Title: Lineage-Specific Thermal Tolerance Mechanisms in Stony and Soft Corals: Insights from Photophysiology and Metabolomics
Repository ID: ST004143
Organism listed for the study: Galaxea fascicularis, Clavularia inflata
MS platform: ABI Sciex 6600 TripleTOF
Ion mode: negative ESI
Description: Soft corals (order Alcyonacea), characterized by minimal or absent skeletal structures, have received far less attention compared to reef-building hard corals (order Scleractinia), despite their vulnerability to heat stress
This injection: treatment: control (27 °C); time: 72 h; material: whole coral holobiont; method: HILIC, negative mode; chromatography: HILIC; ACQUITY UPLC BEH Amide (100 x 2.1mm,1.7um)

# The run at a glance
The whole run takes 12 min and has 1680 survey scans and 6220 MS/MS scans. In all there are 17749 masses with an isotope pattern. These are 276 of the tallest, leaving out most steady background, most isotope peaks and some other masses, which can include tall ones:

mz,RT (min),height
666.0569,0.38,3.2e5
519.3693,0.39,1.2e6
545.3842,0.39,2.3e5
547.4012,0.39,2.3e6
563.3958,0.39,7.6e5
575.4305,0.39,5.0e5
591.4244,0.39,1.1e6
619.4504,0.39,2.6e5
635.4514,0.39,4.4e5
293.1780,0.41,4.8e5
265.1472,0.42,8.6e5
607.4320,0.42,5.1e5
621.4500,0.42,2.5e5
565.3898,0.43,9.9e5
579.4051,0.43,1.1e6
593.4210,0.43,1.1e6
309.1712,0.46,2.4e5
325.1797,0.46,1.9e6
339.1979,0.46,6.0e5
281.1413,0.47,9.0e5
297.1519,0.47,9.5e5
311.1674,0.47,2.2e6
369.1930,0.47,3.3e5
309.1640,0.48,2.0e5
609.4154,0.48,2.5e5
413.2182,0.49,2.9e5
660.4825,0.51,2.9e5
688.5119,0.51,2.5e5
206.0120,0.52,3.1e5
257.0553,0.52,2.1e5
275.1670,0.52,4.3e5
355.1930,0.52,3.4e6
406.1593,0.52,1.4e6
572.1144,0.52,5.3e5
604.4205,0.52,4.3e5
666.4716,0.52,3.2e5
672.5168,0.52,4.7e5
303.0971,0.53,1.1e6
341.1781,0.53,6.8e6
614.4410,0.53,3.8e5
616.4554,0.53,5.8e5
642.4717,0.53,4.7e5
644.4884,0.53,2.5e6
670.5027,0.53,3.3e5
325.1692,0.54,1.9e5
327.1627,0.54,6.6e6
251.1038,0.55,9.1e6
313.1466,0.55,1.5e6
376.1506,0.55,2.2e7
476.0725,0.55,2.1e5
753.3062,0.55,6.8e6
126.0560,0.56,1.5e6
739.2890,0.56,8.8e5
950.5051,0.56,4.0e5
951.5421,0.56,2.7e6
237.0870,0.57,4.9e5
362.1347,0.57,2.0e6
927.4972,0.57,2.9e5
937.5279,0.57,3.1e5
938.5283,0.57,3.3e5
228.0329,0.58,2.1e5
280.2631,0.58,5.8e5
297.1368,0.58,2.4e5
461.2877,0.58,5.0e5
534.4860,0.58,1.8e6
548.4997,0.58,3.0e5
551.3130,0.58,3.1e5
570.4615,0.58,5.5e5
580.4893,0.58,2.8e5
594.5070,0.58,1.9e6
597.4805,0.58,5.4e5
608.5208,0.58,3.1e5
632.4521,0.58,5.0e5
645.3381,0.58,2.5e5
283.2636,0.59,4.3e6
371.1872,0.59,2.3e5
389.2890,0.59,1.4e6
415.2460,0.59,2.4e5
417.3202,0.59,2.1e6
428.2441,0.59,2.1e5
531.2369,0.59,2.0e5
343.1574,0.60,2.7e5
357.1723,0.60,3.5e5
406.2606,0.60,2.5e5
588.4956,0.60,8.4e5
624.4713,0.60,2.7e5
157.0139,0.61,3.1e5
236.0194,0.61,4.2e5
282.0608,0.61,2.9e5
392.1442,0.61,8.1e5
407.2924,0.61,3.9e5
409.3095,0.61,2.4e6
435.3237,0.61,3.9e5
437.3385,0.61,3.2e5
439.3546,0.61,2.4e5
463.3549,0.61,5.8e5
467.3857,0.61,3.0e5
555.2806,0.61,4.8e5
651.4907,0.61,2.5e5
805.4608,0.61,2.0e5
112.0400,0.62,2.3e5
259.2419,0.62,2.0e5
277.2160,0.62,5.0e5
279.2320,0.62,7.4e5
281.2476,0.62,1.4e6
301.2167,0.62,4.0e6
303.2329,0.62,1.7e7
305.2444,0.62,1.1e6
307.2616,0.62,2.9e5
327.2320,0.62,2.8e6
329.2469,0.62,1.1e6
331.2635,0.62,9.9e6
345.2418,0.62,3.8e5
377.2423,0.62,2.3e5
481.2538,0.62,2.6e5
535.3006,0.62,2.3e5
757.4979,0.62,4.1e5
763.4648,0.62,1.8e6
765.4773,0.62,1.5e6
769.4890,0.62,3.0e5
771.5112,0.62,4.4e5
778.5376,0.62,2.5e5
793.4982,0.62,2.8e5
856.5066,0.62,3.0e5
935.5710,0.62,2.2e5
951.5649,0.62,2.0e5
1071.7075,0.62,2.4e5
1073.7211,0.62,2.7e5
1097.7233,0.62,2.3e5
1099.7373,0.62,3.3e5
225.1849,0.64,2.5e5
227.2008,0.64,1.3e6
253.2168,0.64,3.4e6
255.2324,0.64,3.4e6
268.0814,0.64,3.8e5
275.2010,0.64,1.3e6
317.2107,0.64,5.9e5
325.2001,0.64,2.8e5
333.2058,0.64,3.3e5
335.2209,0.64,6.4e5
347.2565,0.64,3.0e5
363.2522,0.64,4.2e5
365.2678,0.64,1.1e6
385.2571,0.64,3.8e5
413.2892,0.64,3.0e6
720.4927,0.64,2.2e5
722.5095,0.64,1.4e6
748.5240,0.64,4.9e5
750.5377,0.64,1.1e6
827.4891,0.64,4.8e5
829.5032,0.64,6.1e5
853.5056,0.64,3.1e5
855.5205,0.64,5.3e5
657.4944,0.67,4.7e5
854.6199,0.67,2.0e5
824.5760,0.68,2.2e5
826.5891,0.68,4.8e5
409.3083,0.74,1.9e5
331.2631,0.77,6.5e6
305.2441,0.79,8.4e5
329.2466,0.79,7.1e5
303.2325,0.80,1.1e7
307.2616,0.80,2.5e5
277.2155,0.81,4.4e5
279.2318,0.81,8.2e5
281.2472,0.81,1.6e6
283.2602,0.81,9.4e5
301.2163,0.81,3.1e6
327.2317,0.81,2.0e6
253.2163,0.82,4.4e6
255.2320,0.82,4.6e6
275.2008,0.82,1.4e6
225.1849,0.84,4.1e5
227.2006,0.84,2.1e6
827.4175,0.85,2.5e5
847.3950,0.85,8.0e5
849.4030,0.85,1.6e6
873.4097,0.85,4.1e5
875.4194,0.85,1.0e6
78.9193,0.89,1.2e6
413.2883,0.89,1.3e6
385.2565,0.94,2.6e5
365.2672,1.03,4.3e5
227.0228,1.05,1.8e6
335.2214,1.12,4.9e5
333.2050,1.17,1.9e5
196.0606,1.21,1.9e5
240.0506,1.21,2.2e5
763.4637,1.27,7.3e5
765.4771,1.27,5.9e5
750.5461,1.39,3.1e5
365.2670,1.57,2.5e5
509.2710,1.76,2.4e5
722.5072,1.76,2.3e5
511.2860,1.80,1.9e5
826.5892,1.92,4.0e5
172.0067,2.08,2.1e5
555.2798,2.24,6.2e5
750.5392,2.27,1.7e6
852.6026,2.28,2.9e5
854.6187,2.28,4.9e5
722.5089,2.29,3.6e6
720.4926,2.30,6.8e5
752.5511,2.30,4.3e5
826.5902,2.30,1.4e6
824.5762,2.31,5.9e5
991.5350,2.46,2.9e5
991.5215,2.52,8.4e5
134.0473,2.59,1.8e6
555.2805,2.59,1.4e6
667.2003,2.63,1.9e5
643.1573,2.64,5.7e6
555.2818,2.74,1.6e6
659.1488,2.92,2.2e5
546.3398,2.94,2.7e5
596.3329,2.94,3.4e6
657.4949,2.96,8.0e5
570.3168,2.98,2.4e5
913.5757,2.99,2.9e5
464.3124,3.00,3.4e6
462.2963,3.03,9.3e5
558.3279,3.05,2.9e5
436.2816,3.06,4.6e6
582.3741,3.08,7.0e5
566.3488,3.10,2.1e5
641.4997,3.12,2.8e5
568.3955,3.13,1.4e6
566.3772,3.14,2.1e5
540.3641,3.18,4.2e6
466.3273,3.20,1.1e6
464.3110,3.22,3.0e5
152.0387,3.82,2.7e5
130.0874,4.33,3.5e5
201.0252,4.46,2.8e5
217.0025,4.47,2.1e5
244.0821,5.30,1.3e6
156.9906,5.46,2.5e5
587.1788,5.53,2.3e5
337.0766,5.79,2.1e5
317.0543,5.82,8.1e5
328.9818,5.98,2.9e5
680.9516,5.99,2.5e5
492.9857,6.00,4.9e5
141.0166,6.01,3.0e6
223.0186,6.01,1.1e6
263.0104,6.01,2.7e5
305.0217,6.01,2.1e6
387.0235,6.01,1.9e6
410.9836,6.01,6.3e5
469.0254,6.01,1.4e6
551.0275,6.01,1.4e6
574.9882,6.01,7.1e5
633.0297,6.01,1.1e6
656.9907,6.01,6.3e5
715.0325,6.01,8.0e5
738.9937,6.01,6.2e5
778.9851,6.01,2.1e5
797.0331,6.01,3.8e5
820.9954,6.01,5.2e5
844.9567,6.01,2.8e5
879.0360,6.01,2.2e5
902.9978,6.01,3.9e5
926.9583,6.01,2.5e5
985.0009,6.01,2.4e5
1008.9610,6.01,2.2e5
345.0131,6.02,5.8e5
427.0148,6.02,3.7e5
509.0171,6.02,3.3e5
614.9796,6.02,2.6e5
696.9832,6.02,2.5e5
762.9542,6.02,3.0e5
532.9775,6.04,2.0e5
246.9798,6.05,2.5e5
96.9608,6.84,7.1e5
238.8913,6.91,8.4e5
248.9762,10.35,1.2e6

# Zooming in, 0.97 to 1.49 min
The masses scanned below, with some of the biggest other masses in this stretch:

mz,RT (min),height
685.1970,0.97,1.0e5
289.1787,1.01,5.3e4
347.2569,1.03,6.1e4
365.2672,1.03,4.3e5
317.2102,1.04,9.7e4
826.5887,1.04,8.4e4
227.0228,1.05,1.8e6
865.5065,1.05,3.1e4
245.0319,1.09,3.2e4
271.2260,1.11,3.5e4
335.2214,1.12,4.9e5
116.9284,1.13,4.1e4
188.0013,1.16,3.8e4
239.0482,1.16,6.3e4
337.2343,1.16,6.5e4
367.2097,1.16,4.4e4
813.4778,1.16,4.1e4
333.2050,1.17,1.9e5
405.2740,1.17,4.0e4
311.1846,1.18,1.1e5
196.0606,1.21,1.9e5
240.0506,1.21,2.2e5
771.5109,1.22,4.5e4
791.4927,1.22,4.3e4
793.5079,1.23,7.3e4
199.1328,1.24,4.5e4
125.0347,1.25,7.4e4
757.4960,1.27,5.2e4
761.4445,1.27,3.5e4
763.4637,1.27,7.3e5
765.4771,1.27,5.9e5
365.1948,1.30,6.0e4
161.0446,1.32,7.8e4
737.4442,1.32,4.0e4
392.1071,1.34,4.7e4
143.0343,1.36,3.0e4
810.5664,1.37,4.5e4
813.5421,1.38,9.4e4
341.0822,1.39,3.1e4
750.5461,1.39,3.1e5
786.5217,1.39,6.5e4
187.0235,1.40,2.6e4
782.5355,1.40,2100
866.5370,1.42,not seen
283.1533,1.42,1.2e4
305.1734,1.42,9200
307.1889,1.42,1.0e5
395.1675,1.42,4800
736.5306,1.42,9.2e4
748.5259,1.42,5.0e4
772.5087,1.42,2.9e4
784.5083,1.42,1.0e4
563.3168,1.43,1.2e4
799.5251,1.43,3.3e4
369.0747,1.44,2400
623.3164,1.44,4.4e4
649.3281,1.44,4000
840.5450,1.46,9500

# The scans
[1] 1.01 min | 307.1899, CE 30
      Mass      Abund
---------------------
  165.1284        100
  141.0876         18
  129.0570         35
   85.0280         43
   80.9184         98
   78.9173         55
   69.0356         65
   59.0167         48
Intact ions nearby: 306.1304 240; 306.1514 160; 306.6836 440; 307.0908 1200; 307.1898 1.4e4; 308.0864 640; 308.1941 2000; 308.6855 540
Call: Best ion formula, uncertain: C18H27O4-.
Fragment ions: m/z 69.0356 C4H5O- | m/z 85.0280 C4H5O2- | m/z 129.0570 C6H9O3- | m/z 165.1284 C11H17O-
Possible structures for C18H28O4 [M-H]- (probability): CC1C=CC2=CCCCC2C1CCC(O)CC(O)CC(=O)O (28%) | other (72%)

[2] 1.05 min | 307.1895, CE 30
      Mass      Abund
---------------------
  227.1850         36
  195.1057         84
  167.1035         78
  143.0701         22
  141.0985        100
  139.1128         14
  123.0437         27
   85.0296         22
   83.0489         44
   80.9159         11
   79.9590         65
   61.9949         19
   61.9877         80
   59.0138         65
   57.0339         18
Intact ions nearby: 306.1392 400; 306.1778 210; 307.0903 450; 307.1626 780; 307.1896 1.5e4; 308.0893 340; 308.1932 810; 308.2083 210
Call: Best ion formula, uncertain: C18H27O4-. A better scan would help confirm this. Much of the strong signal is not assigned to this ion.

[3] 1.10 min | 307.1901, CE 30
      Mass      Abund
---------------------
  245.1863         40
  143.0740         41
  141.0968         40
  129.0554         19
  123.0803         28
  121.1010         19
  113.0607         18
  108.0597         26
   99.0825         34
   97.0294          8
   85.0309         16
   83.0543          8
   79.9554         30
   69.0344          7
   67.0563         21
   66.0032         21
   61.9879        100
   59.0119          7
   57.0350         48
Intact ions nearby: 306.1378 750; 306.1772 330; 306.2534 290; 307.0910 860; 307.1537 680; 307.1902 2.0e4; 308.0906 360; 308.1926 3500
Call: Best ion formula, uncertain: C18H27O4-. A better scan would help confirm this. Much of the strong signal is not assigned to this ion.

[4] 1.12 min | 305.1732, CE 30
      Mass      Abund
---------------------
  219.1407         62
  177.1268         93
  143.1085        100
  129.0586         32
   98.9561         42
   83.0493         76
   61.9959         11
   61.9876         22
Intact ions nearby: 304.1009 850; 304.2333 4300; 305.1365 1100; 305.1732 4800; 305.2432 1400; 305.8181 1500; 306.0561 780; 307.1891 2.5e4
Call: Best ion formula, uncertain: C16H26NaO4-. This ion alone may not settle the call.
Fragment ions: m/z 143.1085 C8H15O2- | m/z 219.1407 C14H19O2-

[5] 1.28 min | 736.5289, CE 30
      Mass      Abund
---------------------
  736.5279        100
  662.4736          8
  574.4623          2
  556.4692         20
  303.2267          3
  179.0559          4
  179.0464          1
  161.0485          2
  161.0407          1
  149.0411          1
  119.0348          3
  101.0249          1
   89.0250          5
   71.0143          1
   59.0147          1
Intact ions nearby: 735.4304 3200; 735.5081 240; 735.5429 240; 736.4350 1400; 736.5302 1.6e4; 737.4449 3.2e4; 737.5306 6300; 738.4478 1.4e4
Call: Best ion formula, uncertain: C42H74NO9-.
Fragment ions: m/z 59.0147 C2H3O2- | m/z 89.0250 C3H5O3- | m/z 101.0249 C4H5O3- | m/z 119.0348 C4H7O4- | m/z 179.0559 C6H11O6- | m/z 556.4692 C36H62NO3- | m/z 736.5279 precursor

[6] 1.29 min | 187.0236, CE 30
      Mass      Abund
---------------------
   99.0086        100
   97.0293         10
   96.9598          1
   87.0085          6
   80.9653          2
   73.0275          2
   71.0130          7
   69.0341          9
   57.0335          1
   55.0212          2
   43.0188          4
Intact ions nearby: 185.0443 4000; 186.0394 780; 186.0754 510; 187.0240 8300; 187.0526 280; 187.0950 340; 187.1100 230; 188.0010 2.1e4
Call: Composition C7H7O6-; not identified further.
Fragment ions: m/z 43.0188 C2H3O- | m/z 69.0341 C4H5O- | m/z 71.0130 C3H3O2- | m/z 87.0085 C3H3O3- | m/z 97.0293 C5H5O2- | m/z 99.0086 C4H3O3-

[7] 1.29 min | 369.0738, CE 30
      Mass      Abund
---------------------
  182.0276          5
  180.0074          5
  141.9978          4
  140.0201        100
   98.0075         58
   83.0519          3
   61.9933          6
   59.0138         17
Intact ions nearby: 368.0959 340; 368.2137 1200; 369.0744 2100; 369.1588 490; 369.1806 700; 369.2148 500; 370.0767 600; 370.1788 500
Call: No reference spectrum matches. Formula candidates: C15H17N2O7S-, score 0.55. Under C15H17N2O7S-: fragments: 182.0276 C8H8NO2S-, 140.0201 C2H6NO6-, 98.0075 C4H4NS-, 59.0138 C2H3O2-.

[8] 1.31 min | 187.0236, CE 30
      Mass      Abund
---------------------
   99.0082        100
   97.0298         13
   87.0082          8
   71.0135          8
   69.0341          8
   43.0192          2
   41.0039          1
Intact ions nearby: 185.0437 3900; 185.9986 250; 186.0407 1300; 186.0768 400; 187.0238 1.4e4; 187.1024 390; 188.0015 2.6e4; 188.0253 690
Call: Composition C7H7O6-; not identified further.
Fragment ions: m/z 69.0341 C4H5O- | m/z 71.0135 C3H3O2- | m/z 87.0082 C3H3O3- | m/z 97.0298 C5H5O2- | m/z 99.0082 C4H3O3-

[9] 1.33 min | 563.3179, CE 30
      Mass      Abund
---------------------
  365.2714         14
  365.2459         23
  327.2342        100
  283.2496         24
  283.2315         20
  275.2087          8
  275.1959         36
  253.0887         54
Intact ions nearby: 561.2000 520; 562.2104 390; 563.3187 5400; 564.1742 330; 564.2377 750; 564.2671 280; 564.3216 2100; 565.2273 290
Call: Best ion formula, uncertain: C31H47O9-. A better scan would help confirm this.
Fragment ions: m/z 253.0887 C16H13O3- | m/z 327.2342 C22H31O2- | m/z 365.2459 C25H33O2- | m/z 365.2714 C22H37O4-

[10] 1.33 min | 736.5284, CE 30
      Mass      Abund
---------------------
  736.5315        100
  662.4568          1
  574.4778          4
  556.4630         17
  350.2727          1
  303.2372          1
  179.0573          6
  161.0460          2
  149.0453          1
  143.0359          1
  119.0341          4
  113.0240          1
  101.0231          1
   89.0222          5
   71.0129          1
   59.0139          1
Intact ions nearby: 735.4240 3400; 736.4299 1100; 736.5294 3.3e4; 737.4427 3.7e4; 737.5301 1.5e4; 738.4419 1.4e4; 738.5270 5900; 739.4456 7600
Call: Best ion formula, uncertain: C42H74NO9-.
Fragment ions: m/z 59.0139 C2H3O2- | m/z 101.0231 C4H5O3- | m/z 113.0240 C5H5O3- | m/z 119.0341 C4H7O4- | m/z 143.0359 C6H7O4- | m/z 161.0460 C6H9O5- | m/z 179.0573 C6H11O6- | m/z 574.4778 C36H64NO4- | m/z 736.5315 precursor

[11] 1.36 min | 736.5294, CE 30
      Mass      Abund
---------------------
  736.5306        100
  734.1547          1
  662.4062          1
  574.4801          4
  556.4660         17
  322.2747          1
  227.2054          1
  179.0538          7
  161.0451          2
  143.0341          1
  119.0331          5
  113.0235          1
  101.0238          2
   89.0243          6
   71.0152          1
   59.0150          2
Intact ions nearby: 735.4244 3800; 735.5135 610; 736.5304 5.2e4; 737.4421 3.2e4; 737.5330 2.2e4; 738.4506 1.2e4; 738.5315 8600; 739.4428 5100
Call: Best ion formula, uncertain: C42H74NO9-. Class: Sphingolipids.
Fragment ions: m/z 59.0150 C2H3O2- | m/z 89.0243 C3H5O3- | m/z 101.0238 C4H5O3- | m/z 113.0235 C5H5O3- | m/z 119.0331 C4H7O4- | m/z 143.0341 C6H7O4- | m/z 161.0451 C6H9O5- | m/z 179.0538 C6H11O6- | m/z 322.2747 C20H36NO2- | m/z 574.4801 C36H64NO4- | m/z 736.5306 precursor

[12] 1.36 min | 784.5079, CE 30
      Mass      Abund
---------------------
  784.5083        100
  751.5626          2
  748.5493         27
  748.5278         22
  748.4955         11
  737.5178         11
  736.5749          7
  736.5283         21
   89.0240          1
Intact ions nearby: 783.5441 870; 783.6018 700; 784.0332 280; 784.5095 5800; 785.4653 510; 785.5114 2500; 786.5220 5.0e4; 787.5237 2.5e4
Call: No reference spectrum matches. Formula: undetermined. Losses from the precursor: HCl to 748.5278, 2 H2O to 748.4955.

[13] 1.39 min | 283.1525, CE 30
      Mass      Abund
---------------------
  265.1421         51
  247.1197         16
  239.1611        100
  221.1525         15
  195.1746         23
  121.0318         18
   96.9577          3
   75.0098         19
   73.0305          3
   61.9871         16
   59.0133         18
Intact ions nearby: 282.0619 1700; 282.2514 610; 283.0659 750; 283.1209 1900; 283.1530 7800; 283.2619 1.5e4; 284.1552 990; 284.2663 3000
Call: Composition C15H23O5-; not identified further. A better scan would help confirm this. The spectrum may be mixed.

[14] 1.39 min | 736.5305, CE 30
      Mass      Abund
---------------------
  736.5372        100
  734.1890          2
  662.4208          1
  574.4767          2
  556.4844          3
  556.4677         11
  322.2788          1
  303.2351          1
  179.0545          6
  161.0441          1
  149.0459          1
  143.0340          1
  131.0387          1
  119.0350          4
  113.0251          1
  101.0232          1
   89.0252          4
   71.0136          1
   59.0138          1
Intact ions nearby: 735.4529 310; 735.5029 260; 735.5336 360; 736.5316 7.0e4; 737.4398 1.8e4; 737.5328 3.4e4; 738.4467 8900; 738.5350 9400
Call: Best ion formula, uncertain: C42H74NO9-.
Fragment ions: m/z 59.0138 C2H3O2- | m/z 71.0136 C3H3O2- | m/z 89.0252 C3H5O3- | m/z 101.0232 C4H5O3- | m/z 113.0251 C5H5O3- | m/z 119.0350 C4H7O4- | m/z 143.0340 C6H7O4- | m/z 149.0459 C5H9O5- | m/z 161.0441 C6H9O5- | m/z 179.0545 C6H11O6- | m/z 303.2351 C20H31O2- | m/z 556.4677 C36H62NO3- | m/z 556.4844 C40H62N- | m/z 574.4767 C36H64NO4- | m/z 736.5372 precursor

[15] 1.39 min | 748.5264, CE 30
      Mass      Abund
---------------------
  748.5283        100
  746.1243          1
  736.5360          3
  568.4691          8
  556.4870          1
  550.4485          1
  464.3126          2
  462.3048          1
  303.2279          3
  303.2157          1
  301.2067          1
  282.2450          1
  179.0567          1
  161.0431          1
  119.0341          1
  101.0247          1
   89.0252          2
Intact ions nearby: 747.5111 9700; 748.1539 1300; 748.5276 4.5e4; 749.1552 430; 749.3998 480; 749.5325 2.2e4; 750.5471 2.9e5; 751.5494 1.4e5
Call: A weak lead: HexCer 37:5;O3, C43H75NO9, [M-H]-.
Fragment ions: m/z 89.0252 C3H5O3- | m/z 101.0247 C4H5O3- | m/z 119.0341 C4H7O4- | m/z 179.0567 C6H11O6- | m/z 282.2450 C17H32NO2- | m/z 303.2157 C16H31O5- | m/z 462.3048 C23H44NO8- | m/z 550.4485 C33H60NO5- | m/z 568.4691 C37H62NO3- | m/z 748.5283 precursor

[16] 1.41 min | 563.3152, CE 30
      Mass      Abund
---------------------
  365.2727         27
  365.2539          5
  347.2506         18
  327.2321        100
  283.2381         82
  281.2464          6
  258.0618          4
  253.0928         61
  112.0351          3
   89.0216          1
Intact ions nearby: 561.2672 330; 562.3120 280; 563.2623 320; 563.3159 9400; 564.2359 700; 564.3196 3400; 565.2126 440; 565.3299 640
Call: Best ion formula, uncertain: C31H47O9-. A better scan would help confirm this.
Fragment ions: m/z 253.0928 C9H17O8- | m/z 281.2464 C18H33O2- | m/z 327.2321 C22H31O2- | m/z 365.2539 C18H37O7- | m/z 365.2727 C22H37O4-

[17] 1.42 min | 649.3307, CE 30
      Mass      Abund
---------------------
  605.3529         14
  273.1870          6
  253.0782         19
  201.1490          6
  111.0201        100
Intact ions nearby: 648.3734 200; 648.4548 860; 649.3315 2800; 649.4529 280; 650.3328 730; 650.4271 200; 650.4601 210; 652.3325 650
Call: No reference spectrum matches. Formula candidates: C31H54O12P-, score 0.54; C38H50O7P-, score 0.10. Top candidate: [M-H]- of C31H55O12P. Under C31H54O12P-: fragments: 273.1870 C18H25O2-, 201.1490 C11H21O3-, 111.0201 C2H8O3P-.

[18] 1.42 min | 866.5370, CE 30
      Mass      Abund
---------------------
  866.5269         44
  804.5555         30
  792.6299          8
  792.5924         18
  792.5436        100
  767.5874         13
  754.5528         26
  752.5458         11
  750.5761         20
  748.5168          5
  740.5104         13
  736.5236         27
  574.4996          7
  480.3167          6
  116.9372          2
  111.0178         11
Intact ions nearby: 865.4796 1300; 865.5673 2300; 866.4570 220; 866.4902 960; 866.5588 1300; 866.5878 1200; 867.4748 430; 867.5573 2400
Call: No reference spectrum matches. Formula: undetermined. Losses from the precursor: C2H2O3 to 792.5436. Low-mass fragments fit 111.0178 C4H3N2O2-.

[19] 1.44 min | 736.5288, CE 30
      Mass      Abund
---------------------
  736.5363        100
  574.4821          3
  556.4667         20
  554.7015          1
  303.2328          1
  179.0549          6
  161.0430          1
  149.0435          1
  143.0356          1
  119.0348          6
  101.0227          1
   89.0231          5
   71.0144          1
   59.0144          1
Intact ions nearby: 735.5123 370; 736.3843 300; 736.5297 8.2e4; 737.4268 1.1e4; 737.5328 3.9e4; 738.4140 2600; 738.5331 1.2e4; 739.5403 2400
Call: Appears at about the same time as scan 15, whose fragments include this mass, so it may be a piece broken off in the ion source. Going by this scan only: Best ion formula, uncertain: C42H74NO9-.
Fragment ions: m/z 89.0231 C3H5O3- | m/z 101.0227 C4H5O3- | m/z 119.0348 C4H7O4- | m/z 143.0356 C6H7O4- | m/z 179.0549 C6H11O6- | m/z 303.2328 C20H31O2- | m/z 556.4667 C36H62NO3- | m/z 574.4821 C36H64NO4- | m/z 736.5363 precursor

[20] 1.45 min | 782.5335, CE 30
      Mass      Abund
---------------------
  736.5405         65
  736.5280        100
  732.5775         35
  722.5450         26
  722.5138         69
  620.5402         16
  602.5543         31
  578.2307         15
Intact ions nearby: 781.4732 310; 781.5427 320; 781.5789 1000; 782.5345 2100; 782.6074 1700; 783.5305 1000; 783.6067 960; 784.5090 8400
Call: Comes out with scan 5, and the two masses fit one molecule, C42H75NO9, as [M-H]- there and [M+HCOO]- here. So this ion is probably C43H76NO11-.
Fragment ions: m/z 602.5543 C39H72NO3- | m/z 722.5138 C41H72NO9- | m/z 736.5280 C42H74NO9- | m/z 736.5405 C42H74NO9-

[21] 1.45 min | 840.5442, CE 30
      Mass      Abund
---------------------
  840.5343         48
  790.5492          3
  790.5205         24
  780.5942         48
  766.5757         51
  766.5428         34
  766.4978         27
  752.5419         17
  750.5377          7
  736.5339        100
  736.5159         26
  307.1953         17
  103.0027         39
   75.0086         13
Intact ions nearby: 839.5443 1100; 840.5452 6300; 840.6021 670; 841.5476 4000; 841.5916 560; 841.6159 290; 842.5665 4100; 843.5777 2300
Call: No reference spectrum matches. Formula: undetermined. Losses from the precursor: C2H2O3 to 766.5428. Low-mass fragments fit 103.0027 C3H3O4-, 75.0086 C2H3O3-.

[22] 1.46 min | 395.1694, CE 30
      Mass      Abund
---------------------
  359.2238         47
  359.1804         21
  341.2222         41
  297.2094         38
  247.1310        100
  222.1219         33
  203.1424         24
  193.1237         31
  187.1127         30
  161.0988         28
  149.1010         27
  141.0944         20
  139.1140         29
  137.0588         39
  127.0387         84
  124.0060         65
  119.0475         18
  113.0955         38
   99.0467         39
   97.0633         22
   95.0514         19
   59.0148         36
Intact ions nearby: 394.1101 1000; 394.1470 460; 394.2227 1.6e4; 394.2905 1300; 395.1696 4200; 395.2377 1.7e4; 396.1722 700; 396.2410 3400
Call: Best ion formula, uncertain: C20H27O8-. A better scan would help confirm this. The spectrum may be mixed.
Fragment ions: m/z 59.0148 C2H3O2- | m/z 95.0514 C6H7O- | m/z 99.0467 C5H7O2- | m/z 113.0955 C7H13O- | m/z 127.0387 C6H7O3- | m/z 137.0588 C8H9O2- | m/z 139.1140 C9H15O- | m/z 187.1127 C13H15O- | m/z 193.1237 C12H17O2- | m/z 203.1424 C14H19O- | m/z 247.1310 C15H19O3-

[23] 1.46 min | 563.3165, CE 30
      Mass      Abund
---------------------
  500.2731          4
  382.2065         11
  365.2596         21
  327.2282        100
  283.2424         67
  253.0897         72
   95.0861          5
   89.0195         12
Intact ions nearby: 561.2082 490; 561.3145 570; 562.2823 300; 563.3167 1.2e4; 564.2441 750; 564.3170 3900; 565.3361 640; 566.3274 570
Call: Best ion formula, uncertain: C31H47O9-. A better scan would help confirm this.
Fragment ions: m/z 95.0861 C7H11- | m/z 253.0897 C9H17O8- | m/z 283.2424 C21H31- | m/z 327.2282 C22H31O2-

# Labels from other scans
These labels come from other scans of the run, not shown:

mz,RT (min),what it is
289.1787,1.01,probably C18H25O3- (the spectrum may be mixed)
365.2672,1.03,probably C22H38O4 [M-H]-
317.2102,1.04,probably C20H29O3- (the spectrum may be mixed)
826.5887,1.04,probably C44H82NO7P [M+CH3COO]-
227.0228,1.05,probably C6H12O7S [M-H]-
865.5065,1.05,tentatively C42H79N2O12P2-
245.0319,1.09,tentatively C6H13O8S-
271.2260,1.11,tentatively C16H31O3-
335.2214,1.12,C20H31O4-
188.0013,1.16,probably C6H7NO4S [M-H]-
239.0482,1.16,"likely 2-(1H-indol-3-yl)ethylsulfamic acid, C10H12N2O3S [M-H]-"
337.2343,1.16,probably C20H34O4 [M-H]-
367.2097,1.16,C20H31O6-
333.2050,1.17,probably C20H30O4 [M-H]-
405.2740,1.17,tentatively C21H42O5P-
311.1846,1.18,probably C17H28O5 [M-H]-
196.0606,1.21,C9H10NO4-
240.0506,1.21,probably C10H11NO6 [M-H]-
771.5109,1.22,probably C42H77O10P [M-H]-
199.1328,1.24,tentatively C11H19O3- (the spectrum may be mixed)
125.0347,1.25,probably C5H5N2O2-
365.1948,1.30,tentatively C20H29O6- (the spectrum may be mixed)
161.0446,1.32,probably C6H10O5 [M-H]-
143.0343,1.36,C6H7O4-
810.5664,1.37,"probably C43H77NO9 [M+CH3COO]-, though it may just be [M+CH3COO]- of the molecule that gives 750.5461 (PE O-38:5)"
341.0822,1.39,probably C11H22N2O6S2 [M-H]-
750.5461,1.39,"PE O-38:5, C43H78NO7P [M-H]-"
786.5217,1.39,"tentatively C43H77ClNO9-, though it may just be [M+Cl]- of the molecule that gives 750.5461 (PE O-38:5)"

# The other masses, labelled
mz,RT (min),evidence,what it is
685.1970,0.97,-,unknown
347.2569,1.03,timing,probably [M-H-H2O]- of the molecule that gives 365.2672 (C22H38O4)
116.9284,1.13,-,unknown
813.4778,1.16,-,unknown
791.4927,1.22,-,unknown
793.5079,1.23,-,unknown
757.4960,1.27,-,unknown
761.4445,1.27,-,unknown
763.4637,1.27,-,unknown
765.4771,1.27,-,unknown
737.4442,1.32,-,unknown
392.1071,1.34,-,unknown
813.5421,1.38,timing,probably [M+NO3]- of the molecule that gives 750.5461 (PE O-38:5)
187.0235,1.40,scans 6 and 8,C7H7O6-
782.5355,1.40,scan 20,"tentatively C43H76NO11-, which with 772.5087 and 799.5251 fits [M+HCOO]- of C42H75NO9"
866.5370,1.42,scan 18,unknown
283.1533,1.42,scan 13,probably C15H23O5- (the spectrum may be mixed)
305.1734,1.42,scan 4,tentatively C16H26NaO4-
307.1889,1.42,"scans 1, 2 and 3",tentatively C18H27O4-
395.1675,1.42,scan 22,tentatively C20H27O8- (the spectrum may be mixed)
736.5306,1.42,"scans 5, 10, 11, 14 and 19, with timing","C42H74NO9-, probably an in-source fragment of the molecule that gives 748.5259 (tentatively HexCer 37:5;O3)"
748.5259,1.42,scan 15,"tentatively HexCer 37:5;O3, C43H75NO9 [M-H]-"
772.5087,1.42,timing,probably [M+Cl]- of the molecule that gives 782.5355 (tentatively C42H75NO9)
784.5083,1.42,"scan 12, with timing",probably [M+Cl]- of the molecule that gives 748.5259 (tentatively HexCer 37:5;O3)
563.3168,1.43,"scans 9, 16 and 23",tentatively C31H47O9-
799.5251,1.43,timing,probably [M+NO3]- of the molecule that gives 782.5355 (tentatively C42H75NO9)
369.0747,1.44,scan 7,unknown
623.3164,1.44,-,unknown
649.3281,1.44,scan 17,unknown
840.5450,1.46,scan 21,unknown

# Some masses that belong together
- At 1.03 min, 2 masses probably come from one molecule, C22H38O4: 365.2672 [M-H]- and 347.2569 [M-H-H2O]-.
- At 1.39 min, 2 masses probably come from one molecule, PE O-38:5 (C43H78NO7P): 750.5461 [M-H]- and 813.5421 [M+NO3]-.
- At 1.40 min, 3 masses probably come from one molecule, C42H75NO9: 782.5355 [M+HCOO]-, 772.5087 [M+Cl]- and 799.5251 [M+NO3]-.
- At 1.42 min, 3 masses probably come from one molecule, tentatively HexCer 37:5;O3 (C43H75NO9): 748.5259 [M-H]-, 784.5083 [M+Cl]- and 736.5306 fragment.